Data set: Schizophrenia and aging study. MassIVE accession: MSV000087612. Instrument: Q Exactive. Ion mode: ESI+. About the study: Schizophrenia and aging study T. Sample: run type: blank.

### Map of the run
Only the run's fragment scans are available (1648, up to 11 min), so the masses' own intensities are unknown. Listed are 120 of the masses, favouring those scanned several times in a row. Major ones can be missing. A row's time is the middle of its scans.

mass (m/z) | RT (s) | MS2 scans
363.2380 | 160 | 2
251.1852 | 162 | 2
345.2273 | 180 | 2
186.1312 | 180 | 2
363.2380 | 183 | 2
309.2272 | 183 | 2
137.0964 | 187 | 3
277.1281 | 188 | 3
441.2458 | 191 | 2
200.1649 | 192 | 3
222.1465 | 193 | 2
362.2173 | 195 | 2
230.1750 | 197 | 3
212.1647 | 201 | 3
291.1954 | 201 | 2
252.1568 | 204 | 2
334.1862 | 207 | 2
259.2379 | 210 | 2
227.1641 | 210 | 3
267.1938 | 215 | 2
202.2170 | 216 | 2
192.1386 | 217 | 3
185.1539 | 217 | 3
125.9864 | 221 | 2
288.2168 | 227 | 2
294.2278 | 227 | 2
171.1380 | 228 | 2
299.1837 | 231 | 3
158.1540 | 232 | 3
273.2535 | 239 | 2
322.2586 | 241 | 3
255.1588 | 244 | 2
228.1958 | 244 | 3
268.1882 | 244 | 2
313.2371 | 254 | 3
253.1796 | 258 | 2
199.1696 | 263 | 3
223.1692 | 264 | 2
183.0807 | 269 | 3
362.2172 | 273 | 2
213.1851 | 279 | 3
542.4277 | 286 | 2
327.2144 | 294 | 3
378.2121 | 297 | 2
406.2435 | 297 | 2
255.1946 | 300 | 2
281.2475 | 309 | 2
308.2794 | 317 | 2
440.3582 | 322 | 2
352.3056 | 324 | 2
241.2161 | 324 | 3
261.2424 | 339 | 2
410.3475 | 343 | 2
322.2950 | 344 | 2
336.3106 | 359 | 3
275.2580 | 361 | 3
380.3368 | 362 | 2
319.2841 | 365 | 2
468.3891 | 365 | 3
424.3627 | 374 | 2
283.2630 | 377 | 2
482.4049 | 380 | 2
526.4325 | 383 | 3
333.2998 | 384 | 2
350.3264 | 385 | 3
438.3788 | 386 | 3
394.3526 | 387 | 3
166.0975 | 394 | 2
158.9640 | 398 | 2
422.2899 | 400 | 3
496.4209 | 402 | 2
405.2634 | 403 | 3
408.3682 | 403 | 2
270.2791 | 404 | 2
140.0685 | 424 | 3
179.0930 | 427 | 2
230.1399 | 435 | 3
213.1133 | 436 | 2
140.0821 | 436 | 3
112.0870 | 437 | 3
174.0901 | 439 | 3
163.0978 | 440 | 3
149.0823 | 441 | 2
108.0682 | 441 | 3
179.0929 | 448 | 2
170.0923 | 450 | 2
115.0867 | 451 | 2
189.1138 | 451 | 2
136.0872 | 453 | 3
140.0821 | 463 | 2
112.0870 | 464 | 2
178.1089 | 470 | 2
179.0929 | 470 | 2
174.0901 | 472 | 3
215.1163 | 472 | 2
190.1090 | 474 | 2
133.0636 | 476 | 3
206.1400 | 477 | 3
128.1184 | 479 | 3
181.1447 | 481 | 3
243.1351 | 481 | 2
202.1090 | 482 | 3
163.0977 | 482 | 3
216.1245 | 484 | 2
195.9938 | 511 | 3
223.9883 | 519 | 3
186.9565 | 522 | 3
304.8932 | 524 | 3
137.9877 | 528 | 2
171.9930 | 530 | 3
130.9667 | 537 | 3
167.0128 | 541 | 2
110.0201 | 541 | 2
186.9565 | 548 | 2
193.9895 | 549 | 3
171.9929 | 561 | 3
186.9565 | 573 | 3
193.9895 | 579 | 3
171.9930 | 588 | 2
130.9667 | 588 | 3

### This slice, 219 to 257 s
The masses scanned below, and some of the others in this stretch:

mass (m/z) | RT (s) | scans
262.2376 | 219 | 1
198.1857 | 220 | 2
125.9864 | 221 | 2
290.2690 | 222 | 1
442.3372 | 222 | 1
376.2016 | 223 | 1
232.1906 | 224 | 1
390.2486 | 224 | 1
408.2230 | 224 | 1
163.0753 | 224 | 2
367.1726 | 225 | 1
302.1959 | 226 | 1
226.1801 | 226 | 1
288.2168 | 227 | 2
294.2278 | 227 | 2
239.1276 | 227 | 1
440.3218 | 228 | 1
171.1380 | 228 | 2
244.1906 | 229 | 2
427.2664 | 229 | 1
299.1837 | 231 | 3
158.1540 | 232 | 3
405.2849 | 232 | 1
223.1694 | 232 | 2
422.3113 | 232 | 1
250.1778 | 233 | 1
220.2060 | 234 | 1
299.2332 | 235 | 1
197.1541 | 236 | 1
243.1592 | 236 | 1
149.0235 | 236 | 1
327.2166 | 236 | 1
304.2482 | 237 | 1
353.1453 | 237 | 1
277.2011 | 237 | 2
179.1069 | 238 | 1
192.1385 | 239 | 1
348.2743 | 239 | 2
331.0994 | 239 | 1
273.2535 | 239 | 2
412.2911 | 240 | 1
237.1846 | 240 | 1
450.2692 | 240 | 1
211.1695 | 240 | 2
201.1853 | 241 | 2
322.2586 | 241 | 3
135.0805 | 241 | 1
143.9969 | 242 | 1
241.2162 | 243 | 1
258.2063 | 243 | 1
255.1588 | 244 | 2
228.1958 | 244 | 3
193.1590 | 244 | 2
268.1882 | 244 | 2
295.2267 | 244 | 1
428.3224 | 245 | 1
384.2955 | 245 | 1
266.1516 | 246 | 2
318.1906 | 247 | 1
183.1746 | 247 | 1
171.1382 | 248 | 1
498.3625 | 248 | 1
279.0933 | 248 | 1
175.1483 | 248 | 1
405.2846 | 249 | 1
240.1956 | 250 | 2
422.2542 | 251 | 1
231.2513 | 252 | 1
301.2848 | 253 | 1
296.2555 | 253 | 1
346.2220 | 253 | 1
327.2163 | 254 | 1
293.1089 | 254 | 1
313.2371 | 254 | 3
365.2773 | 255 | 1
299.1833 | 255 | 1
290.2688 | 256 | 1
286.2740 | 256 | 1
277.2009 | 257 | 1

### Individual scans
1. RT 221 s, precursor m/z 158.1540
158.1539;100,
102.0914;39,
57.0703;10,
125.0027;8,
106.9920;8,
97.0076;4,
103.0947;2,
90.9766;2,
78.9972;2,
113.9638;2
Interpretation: Ion formula C9H20NO+; adduct and structure open. (p = 1.00).
Annotated peaks: 158.1539 C9H20NO+ precursor; 102.0914 C5H12NO+; 57.0703 C4H9+

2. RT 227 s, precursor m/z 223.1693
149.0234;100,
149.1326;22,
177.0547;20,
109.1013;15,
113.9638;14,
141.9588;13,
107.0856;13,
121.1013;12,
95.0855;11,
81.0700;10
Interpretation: Ion formula C14H23O2+; adduct and structure open. Much of the strong signal is not assigned to this ion.

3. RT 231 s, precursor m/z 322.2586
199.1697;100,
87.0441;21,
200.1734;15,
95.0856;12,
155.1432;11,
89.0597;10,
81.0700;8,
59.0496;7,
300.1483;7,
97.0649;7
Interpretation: Ion formula C16H36NO5+; adduct and structure open. Much of the strong signal is not assigned to this ion.

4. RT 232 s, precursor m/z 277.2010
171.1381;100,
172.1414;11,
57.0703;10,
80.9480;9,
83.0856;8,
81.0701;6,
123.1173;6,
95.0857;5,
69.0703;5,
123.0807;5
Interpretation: Tentatively 2-[2-(2-hydroxyethoxy)ethoxy]ethyl octanoate, CCCCCCCC(=O)OCCOCCOCCO (C14H28O5, [M+H]+). (p = 0.60).
Annotated peaks: 171.1381 C10H19O2+; 123.1173 C9H15+; 123.0807 C8H11O+; 95.0857 C7H11+; 83.0856 C6H11+; 81.0701 C6H9+; 69.0703 C5H9+; 57.0703 C4H9+
Possible structures for C14H28O5 [M+H]+ (probability): 2-[2-(2-hydroxyethoxy)ethoxy]ethyl octanoate, CCCCCCCC(=O)OCCOCCOCCO 0.60; other 0.40

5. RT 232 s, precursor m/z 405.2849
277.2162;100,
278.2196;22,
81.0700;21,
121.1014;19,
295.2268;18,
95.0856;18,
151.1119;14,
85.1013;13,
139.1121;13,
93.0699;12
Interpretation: A weak lead: MG 18:1;O3, C21H40O7, [M+H]+. (p = 0.52).
Annotated peaks: 295.2268 C18H31O3+; 277.2162 C18H29O2+; 151.1119 C10H15O+; 139.1121 C9H15O+; 121.1014 C9H13+; 95.0856 C7H11+; 93.0699 C7H9+; 85.1013 C6H13+; 81.0700 C6H9+

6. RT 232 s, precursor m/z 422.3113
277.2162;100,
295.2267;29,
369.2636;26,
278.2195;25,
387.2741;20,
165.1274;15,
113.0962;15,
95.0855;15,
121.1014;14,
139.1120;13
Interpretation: Appears at about the same time as scan 5, and the two masses fit one molecule, C21H40O7, as [M+H]+ there and [M+NH4]+ here. So this ion is probably C21H44NO7+.
Annotated peaks: 387.2741 C21H39O6+; 369.2636 C21H37O5+; 295.2267 C18H31O3+; 277.2162 C18H29O2+; 165.1274 C11H17O+; 139.1120 C9H15O+; 121.1014 C9H13+; 113.0962 C7H13O+; 95.0855 C7H11+

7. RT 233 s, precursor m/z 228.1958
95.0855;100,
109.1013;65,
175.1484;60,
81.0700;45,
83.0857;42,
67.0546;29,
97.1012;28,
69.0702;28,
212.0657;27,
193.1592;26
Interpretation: Ion formula C13H26NO2+; adduct and structure open. (p = 1.00).
Annotated peaks: 193.1592 C13H21O+; 175.1484 C13H19+; 109.1013 C8H13+; 97.1012 C7H13+; 95.0855 C7H11+; 83.0857 C6H11+; 81.0700 C6H9+; 69.0702 C5H9+; 67.0546 C5H7+

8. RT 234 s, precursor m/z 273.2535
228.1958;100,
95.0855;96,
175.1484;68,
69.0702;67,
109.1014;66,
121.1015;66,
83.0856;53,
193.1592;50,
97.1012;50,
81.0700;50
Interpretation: Ion formula C15H33N2O2+; adduct and structure open. This scan alone may not settle the call. (p = 0.97).
Annotated peaks: 228.1958 C13H26NO2+; 121.1015 C9H13+; 109.1014 C8H13+; 97.1012 C7H13+; 95.0855 C7H11+; 83.0856 C6H11+; 81.0700 C6H9+; 69.0702 C5H9+

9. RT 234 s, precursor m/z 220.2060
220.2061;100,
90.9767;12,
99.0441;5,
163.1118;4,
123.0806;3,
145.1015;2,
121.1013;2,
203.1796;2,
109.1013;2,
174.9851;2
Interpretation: Best ion formula, uncertain: C15H26N+.

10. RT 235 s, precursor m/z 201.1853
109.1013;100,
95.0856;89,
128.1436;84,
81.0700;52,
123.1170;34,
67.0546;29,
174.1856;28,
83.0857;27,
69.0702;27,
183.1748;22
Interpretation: Likely formula C12H24O2 ([M+H]+, ion C12H25O2+). (p = 0.92).
Annotated peaks: 183.1748 C12H23O+; 123.1170 C9H15+; 109.1013 C8H13+; 95.0856 C7H11+; 83.0857 C6H11+; 81.0700 C6H9+; 69.0702 C5H9+; 67.0546 C5H7+

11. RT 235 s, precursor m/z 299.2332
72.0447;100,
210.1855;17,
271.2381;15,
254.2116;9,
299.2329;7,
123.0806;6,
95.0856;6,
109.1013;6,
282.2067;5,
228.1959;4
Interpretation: Best ion formula, uncertain: C16H31N2O3+. (p = 0.77).
Annotated peaks: 299.2329 C16H31N2O3+ precursor; 282.2067 C16H28NO3+; 271.2381 C15H31N2O2+; 254.2116 C15H28NO2+; 228.1959 C13H26NO2+; 210.1855 C13H24NO+; 123.0806 C8H11O+; 109.1013 C8H13+; 95.0856 C7H11+; 72.0447 C3H6NO+

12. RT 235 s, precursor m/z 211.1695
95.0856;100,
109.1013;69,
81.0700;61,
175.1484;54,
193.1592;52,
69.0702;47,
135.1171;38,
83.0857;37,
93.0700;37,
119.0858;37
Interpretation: Probably FA 13:1;O, C13H24O3, as [M+H-H2O]+. (p = 0.72).
Annotated peaks: 193.1592 C13H21O+; 175.1484 C13H19+; 135.1171 C10H15+; 109.1013 C8H13+; 95.0856 C7H11+; 93.0700 C7H9+; 83.0857 C6H11+; 81.0700 C6H9+; 69.0702 C5H9+

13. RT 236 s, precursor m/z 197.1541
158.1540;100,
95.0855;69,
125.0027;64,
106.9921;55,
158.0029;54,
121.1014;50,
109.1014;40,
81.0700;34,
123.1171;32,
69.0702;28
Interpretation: Ion formula C12H21O2+; adduct and structure open. (p = 1.00).
Annotated peaks: 123.1171 C9H15+; 121.1014 C9H13+; 109.1014 C8H13+; 95.0855 C7H11+; 81.0700 C6H9+; 69.0702 C5H9+

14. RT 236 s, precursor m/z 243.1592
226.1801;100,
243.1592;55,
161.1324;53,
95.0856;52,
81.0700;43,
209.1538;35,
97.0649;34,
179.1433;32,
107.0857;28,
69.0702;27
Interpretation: Ion formula C13H23O4+; adduct and structure open. (p = 1.00).
Annotated peaks: 243.1592 C13H23O4+ precursor; 179.1433 C12H19O+; 161.1324 C12H17+; 107.0857 C8H11+; 97.0649 C6H9O+; 95.0856 C7H11+; 81.0700 C6H9+; 69.0702 C5H9+

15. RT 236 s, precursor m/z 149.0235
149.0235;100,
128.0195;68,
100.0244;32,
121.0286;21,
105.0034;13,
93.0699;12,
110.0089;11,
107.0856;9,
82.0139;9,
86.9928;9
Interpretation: Best ion formula, uncertain: C8H5O3+. This spectrum alone may not be enough to confirm it. Much of the strong signal is not assigned to this ion.

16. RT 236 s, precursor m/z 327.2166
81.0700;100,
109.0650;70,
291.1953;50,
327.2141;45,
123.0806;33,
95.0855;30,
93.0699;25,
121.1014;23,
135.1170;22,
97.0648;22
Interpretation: Ion formula C18H31O5+; adduct and structure open. (p = 0.99).
Annotated peaks: 327.2141 C18H31O5+ precursor; 291.1953 C18H27O3+; 135.1170 C10H15+; 123.0806 C8H11O+; 121.1014 C9H13+; 109.0650 C7H9O+; 97.0648 C6H9O+; 95.0855 C7H11+; 93.0699 C7H9+; 81.0700 C6H9+

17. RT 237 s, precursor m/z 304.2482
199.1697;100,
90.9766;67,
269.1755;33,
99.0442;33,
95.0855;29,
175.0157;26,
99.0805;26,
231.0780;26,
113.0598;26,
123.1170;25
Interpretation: Ion formula C16H34NO4+; adduct and structure open. This ion alone may not settle the call. (p = 0.97).
Annotated peaks: 199.1697 C12H23O2+; 123.1170 C9H15+; 113.0598 C6H9O2+; 99.0805 C6H11O+; 99.0442 C5H7O2+; 95.0855 C7H11+

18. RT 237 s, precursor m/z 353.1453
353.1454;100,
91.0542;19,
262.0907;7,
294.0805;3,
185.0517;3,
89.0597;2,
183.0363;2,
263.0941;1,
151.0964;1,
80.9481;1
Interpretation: Likely Benzyltriphenylphosphonium, c1ccc(C[P+](c2ccccc2)(c2ccccc2)c2ccccc2)cc1 (C25H22P, [M]+).

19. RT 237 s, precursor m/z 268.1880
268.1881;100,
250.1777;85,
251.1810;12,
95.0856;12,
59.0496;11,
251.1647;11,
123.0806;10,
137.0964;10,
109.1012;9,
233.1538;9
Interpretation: Precursor loses H2O to 250.1777. Low-mass fragments fit 59.0496 C3H7O+. Candidate ion formulas, none certain: C13H27NNaO3+, score 0.35. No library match.

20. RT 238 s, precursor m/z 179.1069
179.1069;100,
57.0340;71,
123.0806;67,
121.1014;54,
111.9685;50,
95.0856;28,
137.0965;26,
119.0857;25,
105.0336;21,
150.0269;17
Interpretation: Likely formula C11H14O2 ([M+H]+, ion C11H15O2+). (p = 0.93).
Annotated peaks: 179.1069 C11H15O2+ precursor; 137.0965 C9H13O+; 123.0806 C8H11O+; 121.1014 C9H13+; 119.0857 C9H11+; 105.0336 C7H5O+; 95.0856 C7H11+; 57.0340 C3H5O+

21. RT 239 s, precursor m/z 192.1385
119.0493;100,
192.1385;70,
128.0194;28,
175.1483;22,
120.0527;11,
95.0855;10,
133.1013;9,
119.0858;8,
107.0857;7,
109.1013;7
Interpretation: Ion formula C12H18NO+; adduct and structure open. (p = 1.00). Class: Benzene and substituted derivatives.
Annotated peaks: 192.1385 C12H18NO+ precursor; 133.1013 C10H13+; 119.0858 C9H11+; 119.0493 C8H7O+; 109.1013 C8H13+; 107.0857 C8H11+; 95.0855 C7H11+

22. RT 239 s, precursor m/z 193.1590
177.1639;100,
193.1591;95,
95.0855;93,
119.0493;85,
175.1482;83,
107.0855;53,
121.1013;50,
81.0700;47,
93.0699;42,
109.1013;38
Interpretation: Comes out with scan 12, and the two masses fit one molecule, C13H24O3, as [M+H-H2O]+ there and [M+H-2H2O]+ here. The ion is then C13H21O+.
Annotated peaks: 193.1591 C13H21O+ precursor; 175.1482 C13H19+; 121.1013 C9H13+; 109.1013 C8H13+; 107.0855 C8H11+; 95.0855 C7H11+; 93.0699 C7H9+; 81.0700 C6H9+

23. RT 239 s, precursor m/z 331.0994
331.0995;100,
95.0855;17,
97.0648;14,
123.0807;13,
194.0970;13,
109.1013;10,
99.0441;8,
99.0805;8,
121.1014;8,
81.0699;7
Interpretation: Low-mass fragments fit 123.0807 C8H11O+, 121.1014 C9H13+, 109.1013 C8H13+, 99.0805 C6H11O+, 99.0441 C5H7O2+, 97.0648 C6H9O+, 95.0855 C7H11+, 81.0699 C6H9+. Candidate ion formulas, none certain: C16H13F2N4O2+, score 0.34. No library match.

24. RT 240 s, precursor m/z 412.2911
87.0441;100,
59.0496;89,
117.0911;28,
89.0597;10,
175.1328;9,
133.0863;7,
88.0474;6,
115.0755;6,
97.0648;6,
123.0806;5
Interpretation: Best ion formula, uncertain: C19H42NO8+. (p = 0.66).
Annotated peaks: 175.1328 C9H19O3+; 133.0863 C6H13O3+; 123.0806 C8H11O+; 117.0911 C6H13O2+; 115.0755 C6H11O2+; 97.0648 C6H9O+; 89.0597 C4H9O2+; 87.0441 C4H7O2+; 59.0496 C3H7O+
Possible structures for C19H38O8 [M+NH4]+ (probability): CC(COC(C)COC(C)COC(C)COC(C)COC(C)CO)OC=O (in silico) 0.10; CC(O)COC(C)COC(C)COC(C)COC(C)COC(C)COC=O (in silico) 0.06; other 0.84

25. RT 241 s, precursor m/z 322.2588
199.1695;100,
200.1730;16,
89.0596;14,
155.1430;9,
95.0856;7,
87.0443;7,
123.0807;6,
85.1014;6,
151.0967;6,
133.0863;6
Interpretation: Ion formula C16H36NO5+; adduct and structure open. Much of the strong signal is not assigned to this ion.

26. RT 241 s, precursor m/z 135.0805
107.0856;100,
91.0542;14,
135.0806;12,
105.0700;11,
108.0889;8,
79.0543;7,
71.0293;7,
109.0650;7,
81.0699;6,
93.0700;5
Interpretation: Likely formula C9H10O ([M+H]+, ion C9H11O+). (p = 0.87).
Annotated peaks: 135.0806 C9H11O+ precursor; 109.0650 C7H9O+; 107.0856 C8H11+; 105.0700 C8H9+; 93.0700 C7H9+; 91.0542 C7H7+; 81.0699 C6H9+; 79.0543 C6H7+
Possible structures for C9H10O [M+H]+ (probability): 3,4-Dimethylbenzaldehyde, Cc1ccc(C=O)cc1C 0.15; 2,4-Dimethylbenzaldehyde, Cc1ccc(C=O)c(C)c1 0.07; 3,5-Dimethylbenzaldehyde, Cc1cc(C)cc(C=O)c1 0.04; other 0.74

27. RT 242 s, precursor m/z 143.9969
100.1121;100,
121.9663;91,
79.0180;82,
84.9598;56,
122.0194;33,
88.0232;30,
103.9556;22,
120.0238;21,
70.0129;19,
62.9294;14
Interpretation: Low-mass fragments fit 79.0180 C5H3O+. No confident formula. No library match.

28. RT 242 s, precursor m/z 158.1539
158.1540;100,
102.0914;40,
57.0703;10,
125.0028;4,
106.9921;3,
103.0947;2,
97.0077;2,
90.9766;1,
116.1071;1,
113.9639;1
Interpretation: Likely formula C9H19NO ([M+H]+, ion C9H20NO+). (p = 0.96).
Annotated peaks: 158.1540 C9H20NO+ precursor; 102.0914 C5H12NO+; 57.0703 C4H9+

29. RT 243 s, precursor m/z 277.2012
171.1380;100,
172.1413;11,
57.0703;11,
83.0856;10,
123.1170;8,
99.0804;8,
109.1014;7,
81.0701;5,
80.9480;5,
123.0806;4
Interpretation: Tentatively 2-[2-(2-hydroxyethoxy)ethoxy]ethyl octanoate, CCCCCCCC(=O)OCCOCCOCCO (C14H28O5, [M+H]+). (p = 0.60).
Annotated peaks: 171.1380 C10H19O2+; 123.1170 C9H15+; 123.0806 C8H11O+; 109.1014 C8H13+; 99.0804 C6H11O+; 83.0856 C6H11+; 81.0701 C6H9+; 57.0703 C4H9+
Possible structures for C14H28O5 [M+H]+ (probability): 2-[2-(2-hydroxyethoxy)ethoxy]ethyl octanoate, CCCCCCCC(=O)OCCOCCOCCO 0.60; other 0.40

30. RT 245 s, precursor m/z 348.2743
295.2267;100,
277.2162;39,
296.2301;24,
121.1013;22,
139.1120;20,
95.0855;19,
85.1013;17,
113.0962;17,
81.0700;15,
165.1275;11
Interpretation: A weak lead: FA 18:1;O3, C18H34O5, [M+NH4]+. (p = 0.57).
Annotated peaks: 295.2267 C18H31O3+; 277.2162 C18H29O2+; 165.1275 C11H17O+; 139.1120 C9H15O+; 121.1013 C9H13+; 113.0962 C7H13O+; 95.0855 C7H11+; 85.1013 C6H13+; 81.0700 C6H9+

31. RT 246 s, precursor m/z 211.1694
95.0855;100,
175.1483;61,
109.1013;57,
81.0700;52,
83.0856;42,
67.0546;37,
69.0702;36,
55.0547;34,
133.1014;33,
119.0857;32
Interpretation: Ion formula C13H23O2+; adduct and structure open. (p = 1.00).
Annotated peaks: 175.1483 C13H19+; 133.1014 C10H13+; 109.1013 C8H13+; 95.0855 C7H11+; 83.0856 C6H11+; 81.0700 C6H9+; 69.0702 C5H9+; 67.0546 C5H7+; 55.0547 C4H7+

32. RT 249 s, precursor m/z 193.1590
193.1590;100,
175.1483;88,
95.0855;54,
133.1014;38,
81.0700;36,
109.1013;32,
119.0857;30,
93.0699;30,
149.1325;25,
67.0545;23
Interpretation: This mass peaks at the same time as that of scan 12, and together they fit one molecule, C13H24O3, as [M+H-H2O]+ there and [M+H-2H2O]+ here. The ion is then C13H21O+.
Annotated peaks: 193.1590 C13H21O+ precursor; 175.1483 C13H19+; 149.1325 C11H17+; 133.1014 C10H13+; 119.0857 C9H11+; 109.1013 C8H13+; 95.0855 C7H11+; 93.0699 C7H9+; 81.0700 C6H9+; 67.0545 C5H7+

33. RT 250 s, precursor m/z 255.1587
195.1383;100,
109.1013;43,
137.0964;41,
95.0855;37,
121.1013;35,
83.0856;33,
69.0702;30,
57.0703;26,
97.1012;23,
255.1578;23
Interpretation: Likely formula C14H22O4 ([M+H]+, ion C14H23O4+). (p = 0.90).
Annotated peaks: 255.1578 C14H23O4+ precursor; 195.1383 C12H19O2+; 137.0964 C9H13O+; 121.1013 C9H13+; 109.1013 C8H13+; 97.1012 C7H13+; 95.0855 C7H11+; 83.0856 C6H11+; 69.0702 C5H9+; 57.0703 C4H9+

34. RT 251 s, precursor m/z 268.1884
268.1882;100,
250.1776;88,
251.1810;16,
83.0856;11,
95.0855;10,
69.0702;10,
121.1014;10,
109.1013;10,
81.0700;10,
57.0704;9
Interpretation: Precursor loses H2O to 250.1776. Low-mass fragments fit 83.0856 C6H11+, 69.0702 C5H9+, 57.0704 C4H9+. Candidate ion formulas, none certain: C13H27NNaO3+, score 0.33. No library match.

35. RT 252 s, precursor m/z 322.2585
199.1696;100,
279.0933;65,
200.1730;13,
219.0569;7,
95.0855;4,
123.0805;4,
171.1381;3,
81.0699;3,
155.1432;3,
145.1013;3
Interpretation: Likely formula C16H32O5 ([M+NH4]+, ion C16H36NO5+). Much of the strong signal is not assigned to this ion.

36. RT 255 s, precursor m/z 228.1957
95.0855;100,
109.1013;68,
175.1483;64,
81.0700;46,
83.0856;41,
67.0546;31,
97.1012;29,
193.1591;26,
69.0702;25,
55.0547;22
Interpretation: Ion formula C13H26NO2+; adduct and structure open. (p = 1.00).
Annotated peaks: 193.1591 C13H21O+; 175.1483 C13H19+; 109.1013 C8H13+; 97.1012 C7H13+; 95.0855 C7H11+; 83.0856 C6H11+; 81.0700 C6H9+; 69.0702 C5H9+; 67.0546 C5H7+; 55.0547 C4H7+

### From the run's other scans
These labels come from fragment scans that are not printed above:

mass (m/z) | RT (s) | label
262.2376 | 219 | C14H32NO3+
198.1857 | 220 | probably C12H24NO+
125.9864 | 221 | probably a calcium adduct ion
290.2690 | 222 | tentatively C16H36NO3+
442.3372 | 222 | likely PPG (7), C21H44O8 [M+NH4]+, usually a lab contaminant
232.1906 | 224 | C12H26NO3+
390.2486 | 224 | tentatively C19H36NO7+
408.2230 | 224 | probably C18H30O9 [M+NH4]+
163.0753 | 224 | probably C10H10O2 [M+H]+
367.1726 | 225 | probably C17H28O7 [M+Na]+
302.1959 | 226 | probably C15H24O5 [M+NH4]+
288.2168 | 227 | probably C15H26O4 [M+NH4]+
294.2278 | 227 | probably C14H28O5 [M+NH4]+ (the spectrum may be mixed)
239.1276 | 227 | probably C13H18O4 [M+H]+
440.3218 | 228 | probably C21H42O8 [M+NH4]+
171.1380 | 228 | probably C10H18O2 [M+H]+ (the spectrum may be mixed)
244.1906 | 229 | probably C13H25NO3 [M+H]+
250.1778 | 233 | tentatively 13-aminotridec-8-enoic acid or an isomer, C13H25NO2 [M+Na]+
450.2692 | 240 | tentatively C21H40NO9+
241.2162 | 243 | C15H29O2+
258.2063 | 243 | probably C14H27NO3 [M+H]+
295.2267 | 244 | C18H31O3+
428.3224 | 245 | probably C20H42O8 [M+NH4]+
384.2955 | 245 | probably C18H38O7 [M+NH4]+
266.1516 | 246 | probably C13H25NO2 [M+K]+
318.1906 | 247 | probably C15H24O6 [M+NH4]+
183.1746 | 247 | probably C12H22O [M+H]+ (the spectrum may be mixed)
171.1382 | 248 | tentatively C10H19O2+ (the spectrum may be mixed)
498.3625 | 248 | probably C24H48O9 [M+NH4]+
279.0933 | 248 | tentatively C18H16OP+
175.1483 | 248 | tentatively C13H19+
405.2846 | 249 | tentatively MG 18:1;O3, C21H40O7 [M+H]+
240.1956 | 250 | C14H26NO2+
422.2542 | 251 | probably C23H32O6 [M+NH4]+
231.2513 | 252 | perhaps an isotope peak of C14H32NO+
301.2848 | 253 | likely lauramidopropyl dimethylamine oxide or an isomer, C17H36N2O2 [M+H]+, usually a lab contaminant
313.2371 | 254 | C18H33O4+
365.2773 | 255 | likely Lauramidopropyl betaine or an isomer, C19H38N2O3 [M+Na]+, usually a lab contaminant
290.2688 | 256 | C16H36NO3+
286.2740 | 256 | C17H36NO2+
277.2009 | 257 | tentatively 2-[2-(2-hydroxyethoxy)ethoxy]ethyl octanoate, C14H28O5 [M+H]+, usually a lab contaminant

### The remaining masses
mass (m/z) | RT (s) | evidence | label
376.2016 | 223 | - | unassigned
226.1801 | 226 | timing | probably [M+H-H2O]+ of the molecule that gives 244.1906 (C13H25NO3)
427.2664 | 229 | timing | probably [M+Na]+ of the molecule that gives 405.2849 (tentatively MG 18:1;O3)
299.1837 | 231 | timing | probably [M+Na]+ of the molecule that gives 294.2278 (C14H28O5)
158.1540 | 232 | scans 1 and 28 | probably C9H19NO [M+H]+
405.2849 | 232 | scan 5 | tentatively MG 18:1;O3, C21H40O7 [M+H]+
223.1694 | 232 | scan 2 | probably C14H23O2+ (the spectrum may be mixed)
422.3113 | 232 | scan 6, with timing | probably [M+NH4]+ of the molecule that gives 405.2849 (tentatively MG 18:1;O3)
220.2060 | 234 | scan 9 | tentatively C15H26N+
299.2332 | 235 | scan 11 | tentatively C16H31N2O3+
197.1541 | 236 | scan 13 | C12H21O2+
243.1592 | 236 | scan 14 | C13H23O4+
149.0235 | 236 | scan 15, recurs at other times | tentatively C8H5O3+ (the spectrum may be mixed) (perhaps background, or a peak's tail)
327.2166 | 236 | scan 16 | C18H31O5+
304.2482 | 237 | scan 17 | probably C16H34NO4+
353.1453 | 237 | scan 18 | likely Benzyltriphenylphosphonium, C25H22P [M]+, usually a lab contaminant
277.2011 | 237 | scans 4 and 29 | tentatively 2-[2-(2-hydroxyethoxy)ethoxy]ethyl octanoate, C14H28O5 [M+H]+, usually a lab contaminant
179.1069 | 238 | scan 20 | probably C11H14O2 [M+H]+
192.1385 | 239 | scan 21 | C12H18NO+
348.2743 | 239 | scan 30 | tentatively FA 18:1;O3, C18H34O5 [M+NH4]+
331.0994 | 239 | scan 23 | unassigned
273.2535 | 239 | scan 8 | probably C15H33N2O2+
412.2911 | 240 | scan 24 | tentatively C19H42NO8+
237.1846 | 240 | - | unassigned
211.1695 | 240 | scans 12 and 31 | likely FA 13:1;O, C13H24O3 [M+H-H2O]+
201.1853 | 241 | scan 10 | probably C12H24O2 [M+H]+
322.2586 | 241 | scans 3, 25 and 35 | probably C16H32O5 [M+NH4]+ (the spectrum may be mixed)
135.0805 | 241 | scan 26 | probably C9H10O [M+H]+
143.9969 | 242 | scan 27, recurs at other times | unassigned (perhaps background, or a peak's tail)
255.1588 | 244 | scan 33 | probably C14H22O4 [M+H]+
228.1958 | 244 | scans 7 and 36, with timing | probably [M+H]+ of the molecule that gives 266.1516 (C13H25NO2)
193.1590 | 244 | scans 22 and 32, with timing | probably [M+H-2H2O]+ of the molecule that gives 211.1695 (likely FA 13:1;O)
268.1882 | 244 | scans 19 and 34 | unassigned
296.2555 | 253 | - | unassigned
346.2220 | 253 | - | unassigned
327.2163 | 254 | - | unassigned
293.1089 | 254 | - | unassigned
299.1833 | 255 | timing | probably [M+Na]+ of the molecule that gives 277.2009 (tentatively 2-[2-(2-hydroxyethoxy)ethoxy]ethyl octanoate), usually a lab contaminant

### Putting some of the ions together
- At 227 s, 2 masses probably come from one molecule, C14H28O5: 294.2278 [M+NH4]+ and 299.1837 [M+Na]+.
- At 229 s, 2 masses probably come from one molecule, C13H25NO3: 244.1906 [M+H]+ and 226.1801 [M+H-H2O]+.
- At 232 s, 3 masses probably come from one molecule, tentatively MG 18:1;O3 (C21H40O7): 405.2849 [M+H]+, 427.2664 [M+Na]+ and 422.3113 [M+NH4]+.
- At 240 s, 2 masses probably come from one molecule, likely FA 13:1;O (C13H24O3): 211.1695 [M+H-H2O]+ and 193.1590 [M+H-2H2O]+.
- At 246 s, 2 masses probably come from one molecule, C13H25NO2: 266.1516 [M+K]+ and 228.1958 [M+H]+.
- At 257 s, 2 masses probably come from one molecule, tentatively 2-[2-(2-hydroxyethoxy)ethoxy]ethyl octanoate (C14H28O5), usually a lab contaminant: 277.2009 [M+H]+ and 299.1833 [M+Na]+.